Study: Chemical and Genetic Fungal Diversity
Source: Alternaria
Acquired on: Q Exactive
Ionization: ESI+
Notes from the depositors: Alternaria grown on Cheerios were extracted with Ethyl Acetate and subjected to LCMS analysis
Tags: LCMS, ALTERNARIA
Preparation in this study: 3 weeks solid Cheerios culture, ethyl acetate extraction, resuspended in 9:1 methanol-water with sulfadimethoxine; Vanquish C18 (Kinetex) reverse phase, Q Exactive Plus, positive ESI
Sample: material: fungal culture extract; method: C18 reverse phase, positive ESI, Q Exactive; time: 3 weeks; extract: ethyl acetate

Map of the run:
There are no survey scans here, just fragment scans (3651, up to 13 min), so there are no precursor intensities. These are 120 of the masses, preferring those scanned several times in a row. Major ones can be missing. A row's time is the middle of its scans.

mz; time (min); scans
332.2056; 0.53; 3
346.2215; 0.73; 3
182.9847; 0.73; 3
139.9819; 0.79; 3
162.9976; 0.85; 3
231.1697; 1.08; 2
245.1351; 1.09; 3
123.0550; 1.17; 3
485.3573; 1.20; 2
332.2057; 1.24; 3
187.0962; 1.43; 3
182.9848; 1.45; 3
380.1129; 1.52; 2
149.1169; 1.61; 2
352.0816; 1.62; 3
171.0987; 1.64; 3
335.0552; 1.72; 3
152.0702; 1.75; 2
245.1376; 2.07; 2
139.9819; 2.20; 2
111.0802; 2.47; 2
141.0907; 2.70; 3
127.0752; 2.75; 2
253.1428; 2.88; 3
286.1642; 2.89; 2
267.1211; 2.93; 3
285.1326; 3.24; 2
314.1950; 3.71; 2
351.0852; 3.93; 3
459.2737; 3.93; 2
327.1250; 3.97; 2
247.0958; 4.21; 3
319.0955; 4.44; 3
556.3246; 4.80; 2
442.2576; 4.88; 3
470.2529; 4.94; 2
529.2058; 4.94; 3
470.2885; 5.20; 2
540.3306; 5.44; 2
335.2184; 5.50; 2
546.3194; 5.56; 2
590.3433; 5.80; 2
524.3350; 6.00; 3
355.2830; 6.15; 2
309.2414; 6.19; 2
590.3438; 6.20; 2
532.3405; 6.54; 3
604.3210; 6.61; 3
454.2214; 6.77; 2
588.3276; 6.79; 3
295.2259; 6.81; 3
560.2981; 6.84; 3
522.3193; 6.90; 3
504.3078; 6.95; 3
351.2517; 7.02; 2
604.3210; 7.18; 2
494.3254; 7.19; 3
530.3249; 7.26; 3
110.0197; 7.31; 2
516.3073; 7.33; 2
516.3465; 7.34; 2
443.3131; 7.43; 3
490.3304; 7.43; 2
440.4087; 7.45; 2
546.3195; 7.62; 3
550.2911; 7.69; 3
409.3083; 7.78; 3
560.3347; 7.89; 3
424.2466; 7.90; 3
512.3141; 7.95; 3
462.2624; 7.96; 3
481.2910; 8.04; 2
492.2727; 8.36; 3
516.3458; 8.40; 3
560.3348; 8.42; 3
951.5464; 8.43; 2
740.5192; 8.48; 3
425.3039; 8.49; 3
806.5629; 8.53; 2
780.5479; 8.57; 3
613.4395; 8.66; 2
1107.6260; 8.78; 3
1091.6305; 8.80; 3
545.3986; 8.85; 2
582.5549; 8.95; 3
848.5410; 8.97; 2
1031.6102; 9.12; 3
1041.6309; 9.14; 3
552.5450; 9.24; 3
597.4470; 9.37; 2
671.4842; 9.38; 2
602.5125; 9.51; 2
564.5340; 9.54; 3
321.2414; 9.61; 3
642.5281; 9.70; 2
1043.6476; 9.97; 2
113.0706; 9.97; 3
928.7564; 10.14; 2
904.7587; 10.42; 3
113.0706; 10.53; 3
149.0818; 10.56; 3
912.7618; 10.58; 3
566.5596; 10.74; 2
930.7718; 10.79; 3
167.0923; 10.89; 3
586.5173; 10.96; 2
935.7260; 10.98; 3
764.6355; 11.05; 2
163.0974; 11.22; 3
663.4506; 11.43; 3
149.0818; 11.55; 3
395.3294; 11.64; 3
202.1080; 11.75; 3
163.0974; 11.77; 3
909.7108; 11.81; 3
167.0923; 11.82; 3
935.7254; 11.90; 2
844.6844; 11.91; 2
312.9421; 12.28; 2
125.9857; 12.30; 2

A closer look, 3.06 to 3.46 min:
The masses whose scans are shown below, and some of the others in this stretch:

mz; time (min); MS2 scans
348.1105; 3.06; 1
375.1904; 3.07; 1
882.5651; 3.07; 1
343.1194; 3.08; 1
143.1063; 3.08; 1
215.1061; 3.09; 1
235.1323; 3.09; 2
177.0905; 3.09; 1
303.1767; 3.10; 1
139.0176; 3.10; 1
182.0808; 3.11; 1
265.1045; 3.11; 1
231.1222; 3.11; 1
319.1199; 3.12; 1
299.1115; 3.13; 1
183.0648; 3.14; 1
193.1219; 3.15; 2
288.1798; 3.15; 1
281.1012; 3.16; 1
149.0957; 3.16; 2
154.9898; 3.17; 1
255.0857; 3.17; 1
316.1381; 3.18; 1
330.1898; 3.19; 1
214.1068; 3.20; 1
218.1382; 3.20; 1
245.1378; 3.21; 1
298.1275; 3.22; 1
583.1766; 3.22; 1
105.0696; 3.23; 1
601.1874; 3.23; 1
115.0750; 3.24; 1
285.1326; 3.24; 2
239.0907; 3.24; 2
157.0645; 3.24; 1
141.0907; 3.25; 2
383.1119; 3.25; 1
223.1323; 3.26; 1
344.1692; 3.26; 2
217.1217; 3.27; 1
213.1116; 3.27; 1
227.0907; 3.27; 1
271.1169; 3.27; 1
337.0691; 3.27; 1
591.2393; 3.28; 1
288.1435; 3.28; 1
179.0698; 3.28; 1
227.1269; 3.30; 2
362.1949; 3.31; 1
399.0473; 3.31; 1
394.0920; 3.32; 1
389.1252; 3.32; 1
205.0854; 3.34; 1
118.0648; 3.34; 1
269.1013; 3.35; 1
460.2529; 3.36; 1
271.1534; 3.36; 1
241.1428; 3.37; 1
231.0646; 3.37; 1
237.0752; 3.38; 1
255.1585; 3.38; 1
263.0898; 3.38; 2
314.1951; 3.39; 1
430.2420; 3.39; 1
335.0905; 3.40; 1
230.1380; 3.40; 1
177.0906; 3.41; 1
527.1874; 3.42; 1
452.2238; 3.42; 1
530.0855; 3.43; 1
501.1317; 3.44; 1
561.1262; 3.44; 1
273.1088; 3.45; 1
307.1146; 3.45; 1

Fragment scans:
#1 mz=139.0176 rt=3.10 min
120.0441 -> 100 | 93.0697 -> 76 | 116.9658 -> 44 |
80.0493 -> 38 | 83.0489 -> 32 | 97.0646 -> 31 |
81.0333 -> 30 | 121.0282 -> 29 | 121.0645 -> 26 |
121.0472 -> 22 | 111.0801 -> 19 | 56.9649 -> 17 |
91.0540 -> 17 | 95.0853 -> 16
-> Unassigned.

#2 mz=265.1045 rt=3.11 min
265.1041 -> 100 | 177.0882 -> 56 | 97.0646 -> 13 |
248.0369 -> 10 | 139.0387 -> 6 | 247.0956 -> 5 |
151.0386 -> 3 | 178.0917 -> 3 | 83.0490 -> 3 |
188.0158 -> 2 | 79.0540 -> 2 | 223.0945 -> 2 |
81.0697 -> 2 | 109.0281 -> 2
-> Tentative composition C12H18NaO5+. This ion alone may not settle the call.

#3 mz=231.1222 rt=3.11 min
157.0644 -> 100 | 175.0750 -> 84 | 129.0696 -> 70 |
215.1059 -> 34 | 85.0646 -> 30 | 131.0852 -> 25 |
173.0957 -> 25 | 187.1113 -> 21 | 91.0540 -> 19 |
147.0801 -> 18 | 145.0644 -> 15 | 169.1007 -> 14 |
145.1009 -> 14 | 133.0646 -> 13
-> Assigned product ions: 147.0801 C10H11O+, 145.0644 C10H9O+, 131.0852 C10H11+, 129.0696 C10H9+, 91.0540 C7H7+, 85.0646 C5H9O+. Tentative composition C11H19O5+.

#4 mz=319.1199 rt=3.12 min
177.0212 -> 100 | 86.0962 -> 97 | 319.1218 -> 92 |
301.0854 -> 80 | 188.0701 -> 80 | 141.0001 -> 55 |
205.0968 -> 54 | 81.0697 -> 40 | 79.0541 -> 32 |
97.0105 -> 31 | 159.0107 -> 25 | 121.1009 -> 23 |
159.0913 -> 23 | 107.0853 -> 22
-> Tentative formulas, best first: C17H20ClN2O2+ 0.80. If right, neutral C17H19ClN2O2, [M+H]+. Assuming C17H20ClN2O2+: fragments: 177.0212 C9H6ClN2+, 86.0962 C5H12N+.

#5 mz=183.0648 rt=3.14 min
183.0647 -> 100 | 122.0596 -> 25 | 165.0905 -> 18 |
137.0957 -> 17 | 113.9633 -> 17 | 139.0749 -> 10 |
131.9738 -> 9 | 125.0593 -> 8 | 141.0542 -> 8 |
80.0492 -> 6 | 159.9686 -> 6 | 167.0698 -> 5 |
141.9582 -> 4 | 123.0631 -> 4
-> Ion formula C9H11O4+; adduct and structure open. A better scan would help confirm this.

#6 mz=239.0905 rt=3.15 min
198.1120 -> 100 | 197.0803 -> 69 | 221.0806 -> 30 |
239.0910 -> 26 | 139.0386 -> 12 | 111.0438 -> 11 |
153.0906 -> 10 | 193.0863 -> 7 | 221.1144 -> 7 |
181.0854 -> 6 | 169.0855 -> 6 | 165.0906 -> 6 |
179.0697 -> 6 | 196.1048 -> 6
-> Fragment formulas: 221.0806 C12H13O4+, 197.0803 C10H13O4+. Likely formula C12H14O5 ([M+H]+, ion C12H15O5+).

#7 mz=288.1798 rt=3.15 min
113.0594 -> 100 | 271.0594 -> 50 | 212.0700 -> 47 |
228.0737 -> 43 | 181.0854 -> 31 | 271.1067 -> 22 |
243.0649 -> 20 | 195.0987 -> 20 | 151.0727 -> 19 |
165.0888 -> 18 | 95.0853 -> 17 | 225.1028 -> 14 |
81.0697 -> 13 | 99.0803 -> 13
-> Assigned product ions: 113.0594 C6H9O2+, 95.0853 C7H11+. Likely formula C14H22O5 ([M+NH4]+, ion C14H26NO5+). Much of the strong signal is not assigned to this ion.

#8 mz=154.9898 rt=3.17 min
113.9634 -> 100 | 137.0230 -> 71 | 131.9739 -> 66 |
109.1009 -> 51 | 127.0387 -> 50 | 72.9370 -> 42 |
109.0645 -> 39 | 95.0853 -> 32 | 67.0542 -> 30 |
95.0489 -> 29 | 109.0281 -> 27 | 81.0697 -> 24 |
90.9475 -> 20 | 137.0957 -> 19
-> Likely iron adduct ion: FeC4H7N2O+.

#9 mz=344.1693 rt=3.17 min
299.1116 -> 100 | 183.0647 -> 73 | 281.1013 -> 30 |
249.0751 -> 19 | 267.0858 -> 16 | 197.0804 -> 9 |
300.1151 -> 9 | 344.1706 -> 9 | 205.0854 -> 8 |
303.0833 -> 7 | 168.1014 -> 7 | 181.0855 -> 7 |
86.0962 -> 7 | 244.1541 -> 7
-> Assigned product ions: 299.1116 C14H19O7+, 183.0647 C9H11O4+. Tentative composition C16H26NO7+.

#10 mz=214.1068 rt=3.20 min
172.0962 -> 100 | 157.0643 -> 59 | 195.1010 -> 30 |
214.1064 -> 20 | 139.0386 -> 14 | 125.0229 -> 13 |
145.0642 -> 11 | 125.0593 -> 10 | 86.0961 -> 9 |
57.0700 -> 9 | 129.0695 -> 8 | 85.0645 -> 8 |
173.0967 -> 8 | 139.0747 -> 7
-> Peaks explained: 172.0962 C8H14NO3+, 139.0386 C7H7O3+, 125.0593 C7H9O2+, 125.0229 C6H5O3+. Tentative composition C10H16NO4+.

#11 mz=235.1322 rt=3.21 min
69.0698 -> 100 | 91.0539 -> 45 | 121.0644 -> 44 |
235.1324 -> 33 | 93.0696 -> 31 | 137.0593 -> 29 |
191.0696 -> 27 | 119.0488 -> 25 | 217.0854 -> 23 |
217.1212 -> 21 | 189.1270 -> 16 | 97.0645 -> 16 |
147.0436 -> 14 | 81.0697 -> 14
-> Assigned product ions: 191.0696 C11H11O3+, 137.0593 C8H9O2+, 121.0644 C8H9O+, 93.0696 C7H9+, 91.0539 C7H7+, 69.0698 C5H9+. Ion formula C14H19O3+; adduct and structure open.

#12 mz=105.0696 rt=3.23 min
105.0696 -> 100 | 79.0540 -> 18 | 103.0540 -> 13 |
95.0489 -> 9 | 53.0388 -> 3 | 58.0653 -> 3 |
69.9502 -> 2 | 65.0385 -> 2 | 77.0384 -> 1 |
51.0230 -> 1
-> Assigned ions: 79.0540 C6H7+, 77.0384 C6H5+, 65.0385 C5H5+, 53.0388 C4H5+. Ion formula C8H9+; adduct and structure open.

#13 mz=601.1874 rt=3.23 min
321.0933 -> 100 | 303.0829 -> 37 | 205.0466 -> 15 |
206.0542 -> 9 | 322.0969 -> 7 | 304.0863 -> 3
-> Fragments: 321.0933 C14H18NaO7+, 303.0829 C14H16NaO6+, 205.0466 C9H10NaO4+. Likely formula C28H34O13 ([M+Na]+, ion C28H34NaO13+).

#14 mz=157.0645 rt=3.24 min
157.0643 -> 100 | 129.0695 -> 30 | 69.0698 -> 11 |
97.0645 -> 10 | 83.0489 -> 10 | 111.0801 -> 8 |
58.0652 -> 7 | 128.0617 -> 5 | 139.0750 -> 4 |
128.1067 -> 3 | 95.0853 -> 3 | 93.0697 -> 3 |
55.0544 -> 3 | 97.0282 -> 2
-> Tentative composition C11H9O+.

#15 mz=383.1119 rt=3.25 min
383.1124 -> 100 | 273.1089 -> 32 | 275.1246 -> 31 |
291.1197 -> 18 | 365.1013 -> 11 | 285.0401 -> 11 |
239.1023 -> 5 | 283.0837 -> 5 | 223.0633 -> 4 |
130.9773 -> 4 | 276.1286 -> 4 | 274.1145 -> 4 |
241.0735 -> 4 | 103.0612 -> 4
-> Losses from the precursor: H2O to 365.1013.

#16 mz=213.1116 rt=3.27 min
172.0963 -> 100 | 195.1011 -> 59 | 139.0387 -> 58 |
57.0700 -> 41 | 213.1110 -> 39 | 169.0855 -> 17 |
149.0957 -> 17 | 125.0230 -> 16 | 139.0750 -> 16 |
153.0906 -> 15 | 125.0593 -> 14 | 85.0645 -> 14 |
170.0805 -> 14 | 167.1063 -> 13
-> Assigned product ions: 195.1011 C11H15O3+, 169.0855 C9H13O3+, 139.0387 C7H7O3+, 57.0700 C4H9+. Likely formula C11H16O4 ([M+H]+, ion C11H17O4+).

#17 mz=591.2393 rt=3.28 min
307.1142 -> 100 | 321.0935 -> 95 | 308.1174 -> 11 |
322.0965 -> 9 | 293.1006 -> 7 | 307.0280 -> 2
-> Peaks explained: 321.0935 C14H18NaO7+, 307.1142 C14H20NaO6+, 293.1006 C15H17O6+. Tentative composition C28H40NaO12+.

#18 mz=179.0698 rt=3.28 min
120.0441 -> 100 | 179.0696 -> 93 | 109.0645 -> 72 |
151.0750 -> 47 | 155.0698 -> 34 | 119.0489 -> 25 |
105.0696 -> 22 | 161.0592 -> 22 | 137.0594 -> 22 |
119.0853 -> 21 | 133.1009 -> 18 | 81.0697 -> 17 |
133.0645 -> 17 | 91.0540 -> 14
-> Assigned ions: 151.0750 C9H11O2+, 109.0645 C7H9O+. Likely formula C10H10O3 ([M+H]+, ion C10H11O3+).

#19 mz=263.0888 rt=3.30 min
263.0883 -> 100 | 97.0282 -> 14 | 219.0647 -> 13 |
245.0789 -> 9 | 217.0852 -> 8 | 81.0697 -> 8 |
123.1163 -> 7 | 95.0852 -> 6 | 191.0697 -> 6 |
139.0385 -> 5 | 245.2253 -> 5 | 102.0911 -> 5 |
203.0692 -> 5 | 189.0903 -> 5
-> Likely formula C12H16O5 ([M+Na]+, ion C12H16NaO5+). A better scan would help confirm this.

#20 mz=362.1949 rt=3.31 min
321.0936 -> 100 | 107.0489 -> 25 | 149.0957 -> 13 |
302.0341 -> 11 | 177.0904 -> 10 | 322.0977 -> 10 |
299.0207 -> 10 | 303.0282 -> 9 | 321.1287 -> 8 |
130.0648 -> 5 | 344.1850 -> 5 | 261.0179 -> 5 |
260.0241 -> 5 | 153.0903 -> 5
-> Fragment formulas: 177.0904 C11H13O2+, 149.0957 C10H13O+, 107.0489 C7H7O+. Tentative composition C20H28NO5+. Much of the strong signal is not assigned to this ion.

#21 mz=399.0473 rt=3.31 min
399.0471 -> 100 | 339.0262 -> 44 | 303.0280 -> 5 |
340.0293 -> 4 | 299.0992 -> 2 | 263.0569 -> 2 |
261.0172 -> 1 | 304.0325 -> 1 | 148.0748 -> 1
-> Likely formula C15H18Cl2N2O5 ([M+Na]+, ion C15H18Cl2N2NaO5+). This ion alone may not settle the call.

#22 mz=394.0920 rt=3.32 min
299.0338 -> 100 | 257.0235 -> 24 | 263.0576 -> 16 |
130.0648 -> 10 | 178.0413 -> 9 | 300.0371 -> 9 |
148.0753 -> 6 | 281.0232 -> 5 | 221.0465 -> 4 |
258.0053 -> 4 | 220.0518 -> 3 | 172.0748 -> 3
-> Elutes with scan 21, and together they fit one molecule, C15H18Cl2N2O5, as [M+Na]+ there and [M+NH4]+ here. The ion is then C15H22Cl2N3O5+.
Chance of each structure for C15H18Cl2N2O5 [M+NH4]+: CC(=O)Nc1ccc(C(O)C(COC(C)=O)NC(=O)C(Cl)Cl)cc1 (in silico) 0.20 | not listed 0.80

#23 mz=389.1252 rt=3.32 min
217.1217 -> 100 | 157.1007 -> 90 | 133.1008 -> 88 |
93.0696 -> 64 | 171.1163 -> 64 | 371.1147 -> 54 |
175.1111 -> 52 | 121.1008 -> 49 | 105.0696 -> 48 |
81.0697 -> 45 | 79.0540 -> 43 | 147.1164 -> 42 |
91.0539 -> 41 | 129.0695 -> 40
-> Tentative formulas, best first: C17H25O8S+ 0.90. If right, neutral C17H24O8S, [M+H]+. Assuming C17H25O8S+: fragments: 217.1217 C14H17O2+, 171.1163 C13H15+, 157.1007 C12H13+, 93.0696 C7H9+. Losses from the precursor: H2O to 371.1147.

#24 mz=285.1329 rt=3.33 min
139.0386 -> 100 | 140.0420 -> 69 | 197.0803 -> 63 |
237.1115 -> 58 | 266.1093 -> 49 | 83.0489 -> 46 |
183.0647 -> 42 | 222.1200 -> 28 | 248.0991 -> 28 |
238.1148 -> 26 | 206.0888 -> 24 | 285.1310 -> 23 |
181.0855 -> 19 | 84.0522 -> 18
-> Tentative composition C14H21O6+. A better scan would help confirm this.

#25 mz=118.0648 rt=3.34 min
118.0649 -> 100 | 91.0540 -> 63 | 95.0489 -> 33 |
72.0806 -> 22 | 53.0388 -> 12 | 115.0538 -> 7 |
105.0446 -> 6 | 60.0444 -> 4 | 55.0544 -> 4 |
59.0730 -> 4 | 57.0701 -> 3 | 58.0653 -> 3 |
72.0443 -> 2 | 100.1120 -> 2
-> Ion formula C8H8N+; adduct and structure open. A better scan would help confirm this.

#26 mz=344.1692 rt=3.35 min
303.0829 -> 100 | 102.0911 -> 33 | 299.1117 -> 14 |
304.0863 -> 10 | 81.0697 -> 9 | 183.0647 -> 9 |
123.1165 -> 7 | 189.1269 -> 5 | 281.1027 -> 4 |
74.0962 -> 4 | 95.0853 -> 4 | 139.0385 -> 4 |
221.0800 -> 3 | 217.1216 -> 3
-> Ion formula C16H26NO7+; adduct and structure open. A better scan would help confirm this. Much of the strong signal is not assigned to this ion.

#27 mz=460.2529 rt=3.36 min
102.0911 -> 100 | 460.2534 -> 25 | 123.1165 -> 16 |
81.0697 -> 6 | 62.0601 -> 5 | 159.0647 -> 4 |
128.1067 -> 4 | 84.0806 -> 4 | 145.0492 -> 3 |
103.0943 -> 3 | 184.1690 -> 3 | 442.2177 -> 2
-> Tentative composition C22H38NO9+. A better scan would help confirm this.
Chance of each structure for C22H37NO9 [M+H]+: COC(=O)CCC(=O)OCCOC(=O)CCC(=O)OCCN1C(C)(C)CC(O)CC1(C)C (in silico) 0.11 | not listed 0.89

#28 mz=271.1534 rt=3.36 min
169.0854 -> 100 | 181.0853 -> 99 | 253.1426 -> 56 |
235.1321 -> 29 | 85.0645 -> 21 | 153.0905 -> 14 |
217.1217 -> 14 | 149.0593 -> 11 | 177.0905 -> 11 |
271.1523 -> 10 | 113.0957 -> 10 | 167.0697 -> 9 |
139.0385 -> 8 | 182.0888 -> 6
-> Fragments: 253.1426 C14H21O4+, 181.0853 C10H13O3+, 169.0854 C9H13O3+. Ion formula C14H23O5+; adduct and structure open.

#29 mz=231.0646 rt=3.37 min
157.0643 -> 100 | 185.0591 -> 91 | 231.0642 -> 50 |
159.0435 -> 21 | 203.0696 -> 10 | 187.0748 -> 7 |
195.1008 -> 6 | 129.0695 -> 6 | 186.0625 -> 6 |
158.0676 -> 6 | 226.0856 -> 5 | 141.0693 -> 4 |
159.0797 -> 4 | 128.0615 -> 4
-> Fragments: 203.0696 C12H11O3+, 185.0591 C12H9O2+, 159.0435 C10H7O2+, 157.0643 C11H9O+. Ion formula C13H11O4+; adduct and structure open.

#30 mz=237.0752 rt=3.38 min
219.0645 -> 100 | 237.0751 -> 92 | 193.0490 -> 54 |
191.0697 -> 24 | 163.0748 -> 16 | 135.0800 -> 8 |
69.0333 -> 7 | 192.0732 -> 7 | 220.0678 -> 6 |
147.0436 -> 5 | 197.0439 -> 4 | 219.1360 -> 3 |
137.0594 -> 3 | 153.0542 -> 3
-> Fragments: 219.0645 C12H11O4+, 193.0490 C10H9O4+. [M+H]+ of C12H12O5; best candidate, uncertain: Radicinin, CC=Cc1cc2c(c(=O)o1)C(=O)C(O)C(C)O2. Class: Organooxygen compounds.
Chance of each structure for C12H12O5 [M+H]+: Radicinin, CC=Cc1cc2c(c(=O)o1)C(=O)C(O)C(C)O2 0.65 | not listed 0.35

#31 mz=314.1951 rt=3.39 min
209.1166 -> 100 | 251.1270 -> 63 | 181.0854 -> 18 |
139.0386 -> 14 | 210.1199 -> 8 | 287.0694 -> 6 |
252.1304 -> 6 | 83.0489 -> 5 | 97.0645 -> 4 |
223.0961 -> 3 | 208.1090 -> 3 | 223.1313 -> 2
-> Assigned ions: 251.1270 C14H19O4+, 209.1166 C12H17O3+, 181.0854 C10H13O3+, 139.0386 C7H7O3+. Likely formula C16H24O5 ([M+NH4]+, ion C16H28NO5+).

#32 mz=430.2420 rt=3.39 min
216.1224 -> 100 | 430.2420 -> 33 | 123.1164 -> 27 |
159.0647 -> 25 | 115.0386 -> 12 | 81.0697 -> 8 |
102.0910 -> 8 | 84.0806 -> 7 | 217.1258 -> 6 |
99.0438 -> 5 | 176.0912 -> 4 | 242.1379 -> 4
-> Fragment formulas: 216.1224 C10H18NO4+, 159.0647 C7H11O4+, 123.1164 C9H15+, 115.0386 C5H7O3+, 102.0910 C5H12NO+, 81.0697 C6H9+. Likely COC(=O)CCC(=O)OCCN1C(C)(C)CC(OC(=O)CCC(=O)OC)CC1(C)C (C21H35NO8, [M+H]+). Class: Carboxylic acids and derivatives.
Chance of each structure for C21H35NO8 [M+H]+: COC(=O)CCC(=O)OCCN1C(C)(C)CC(OC(=O)CCC(=O)OC)CC1(C)C 0.78 | not listed 0.22

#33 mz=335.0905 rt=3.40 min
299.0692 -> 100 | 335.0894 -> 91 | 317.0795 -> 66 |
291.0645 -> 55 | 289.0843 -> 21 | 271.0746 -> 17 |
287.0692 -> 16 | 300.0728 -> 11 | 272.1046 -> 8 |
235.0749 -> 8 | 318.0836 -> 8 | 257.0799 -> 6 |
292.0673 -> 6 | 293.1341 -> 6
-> Ion formula C20H15O5+; adduct and structure open. A better scan would help confirm this.

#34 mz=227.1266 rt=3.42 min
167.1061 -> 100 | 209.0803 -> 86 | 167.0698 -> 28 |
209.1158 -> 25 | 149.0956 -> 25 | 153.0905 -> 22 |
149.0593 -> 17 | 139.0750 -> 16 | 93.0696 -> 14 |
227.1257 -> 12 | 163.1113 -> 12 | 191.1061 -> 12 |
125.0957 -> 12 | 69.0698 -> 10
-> Likely formula C12H18O4 ([M+H]+, ion C12H19O4+). A better scan would help confirm this.

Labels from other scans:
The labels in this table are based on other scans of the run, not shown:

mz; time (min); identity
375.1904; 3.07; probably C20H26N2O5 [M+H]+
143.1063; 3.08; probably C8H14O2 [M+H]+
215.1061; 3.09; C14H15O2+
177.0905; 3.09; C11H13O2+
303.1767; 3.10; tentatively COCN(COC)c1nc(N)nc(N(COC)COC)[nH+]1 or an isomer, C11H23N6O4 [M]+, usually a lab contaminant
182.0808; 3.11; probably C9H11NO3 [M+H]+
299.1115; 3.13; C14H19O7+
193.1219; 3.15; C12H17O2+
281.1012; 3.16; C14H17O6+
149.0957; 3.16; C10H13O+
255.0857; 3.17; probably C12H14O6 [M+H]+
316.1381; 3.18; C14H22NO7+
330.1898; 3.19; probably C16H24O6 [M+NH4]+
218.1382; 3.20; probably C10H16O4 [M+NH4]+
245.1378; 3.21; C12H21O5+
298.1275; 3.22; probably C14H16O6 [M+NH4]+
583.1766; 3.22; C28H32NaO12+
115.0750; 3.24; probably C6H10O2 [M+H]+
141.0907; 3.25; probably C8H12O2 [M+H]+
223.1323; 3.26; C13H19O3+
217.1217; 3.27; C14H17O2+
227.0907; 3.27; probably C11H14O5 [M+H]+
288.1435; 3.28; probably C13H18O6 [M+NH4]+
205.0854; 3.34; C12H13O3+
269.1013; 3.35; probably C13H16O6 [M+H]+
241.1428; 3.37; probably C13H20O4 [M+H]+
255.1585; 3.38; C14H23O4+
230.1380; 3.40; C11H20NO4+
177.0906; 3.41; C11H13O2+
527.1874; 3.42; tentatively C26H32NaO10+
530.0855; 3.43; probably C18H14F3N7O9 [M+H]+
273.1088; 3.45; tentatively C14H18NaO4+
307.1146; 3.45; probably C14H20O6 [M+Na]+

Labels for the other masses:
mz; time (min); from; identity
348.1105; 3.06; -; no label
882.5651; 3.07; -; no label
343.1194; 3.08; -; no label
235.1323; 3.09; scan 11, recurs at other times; C14H19O3+ (perhaps background, or a peak's tail)
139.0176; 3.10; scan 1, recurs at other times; no label (perhaps background, or a peak's tail)
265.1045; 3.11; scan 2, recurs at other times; tentatively C12H18NaO5+ (perhaps background, or a peak's tail)
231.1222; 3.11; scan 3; tentatively C11H19O5+
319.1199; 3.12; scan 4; no label
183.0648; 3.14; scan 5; probably C9H11O4+
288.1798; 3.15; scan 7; probably C14H22O5 [M+NH4]+ (the spectrum may be mixed)
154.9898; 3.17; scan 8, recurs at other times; probably an iron adduct ion (perhaps background, or a peak's tail)
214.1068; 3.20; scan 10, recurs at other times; tentatively C10H16NO4+ (perhaps background, or a peak's tail)
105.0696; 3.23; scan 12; probably C8H9+
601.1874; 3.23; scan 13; probably C28H34O13 [M+Na]+
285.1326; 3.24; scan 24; tentatively C14H21O6+
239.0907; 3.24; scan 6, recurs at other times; probably C12H14O5 [M+H]+ (perhaps background, or a peak's tail)
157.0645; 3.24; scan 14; tentatively C11H9O+
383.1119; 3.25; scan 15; no label
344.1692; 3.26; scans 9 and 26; tentatively C16H26NO7+
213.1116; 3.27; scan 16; probably C11H16O4 [M+H]+
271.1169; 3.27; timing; probably [M+H]+ of the molecule that gives 288.1435 (C13H18O6)
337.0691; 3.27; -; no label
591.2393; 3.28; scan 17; tentatively C28H40NaO12+
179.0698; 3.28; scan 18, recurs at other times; probably C10H10O3 [M+H]+ (perhaps background, or a peak's tail)
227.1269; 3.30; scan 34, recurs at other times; probably C12H18O4 [M+H]+ (perhaps background, or a peak's tail)
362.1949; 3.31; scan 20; tentatively C20H28NO5+ (the spectrum may be mixed)
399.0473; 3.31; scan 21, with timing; probably [M+Na]+ of the molecule that gives 394.0920 (C15H18Cl2N2O5)
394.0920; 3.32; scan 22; probably C15H18Cl2N2O5 [M+NH4]+
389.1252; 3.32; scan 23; no label
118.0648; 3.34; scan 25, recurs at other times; probably C8H8N+ (perhaps background, or a peak's tail)
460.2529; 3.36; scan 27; tentatively C22H38NO9+
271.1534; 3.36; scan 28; C14H23O5+
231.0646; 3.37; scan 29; C13H11O4+
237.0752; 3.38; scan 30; tentatively Radicinin, C12H12O5 [M+H]+
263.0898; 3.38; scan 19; probably C12H16O5 [M+Na]+
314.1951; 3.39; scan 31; probably C16H24O5 [M+NH4]+
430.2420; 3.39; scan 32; likely COC(=O)CCC(=O)OCCN1C(C)(C)CC(OC(=O)CCC(=O)OC)CC1(C)C, C21H35NO8 [M+H]+, usually a lab contaminant
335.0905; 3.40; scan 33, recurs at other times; probably C20H15O5+ (perhaps background, or a peak's tail)
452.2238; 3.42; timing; probably [M+Na]+ of the molecule that gives 430.2420 (C21H35NO8), usually a lab contaminant
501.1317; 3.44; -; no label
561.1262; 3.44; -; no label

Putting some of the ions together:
- At 3.28 min, 2 masses probably come from one molecule, C13H18O6: 288.1435 [M+NH4]+ and 271.1169 [M+H]+.
- At 3.32 min, 2 masses probably come from one molecule, C15H18Cl2N2O5: 394.0920 [M+NH4]+ and 399.0473 [M+Na]+.
- At 3.39 min, 2 masses probably come from one molecule, likely COC(=O)CCC(=O)OCCN1C(C)(C)CC(OC(=O)CCC(=O)OC)CC1(C)C (C21H35NO8), usually a lab contaminant: 430.2420 [M+H]+ and 452.2238 [M+Na]+.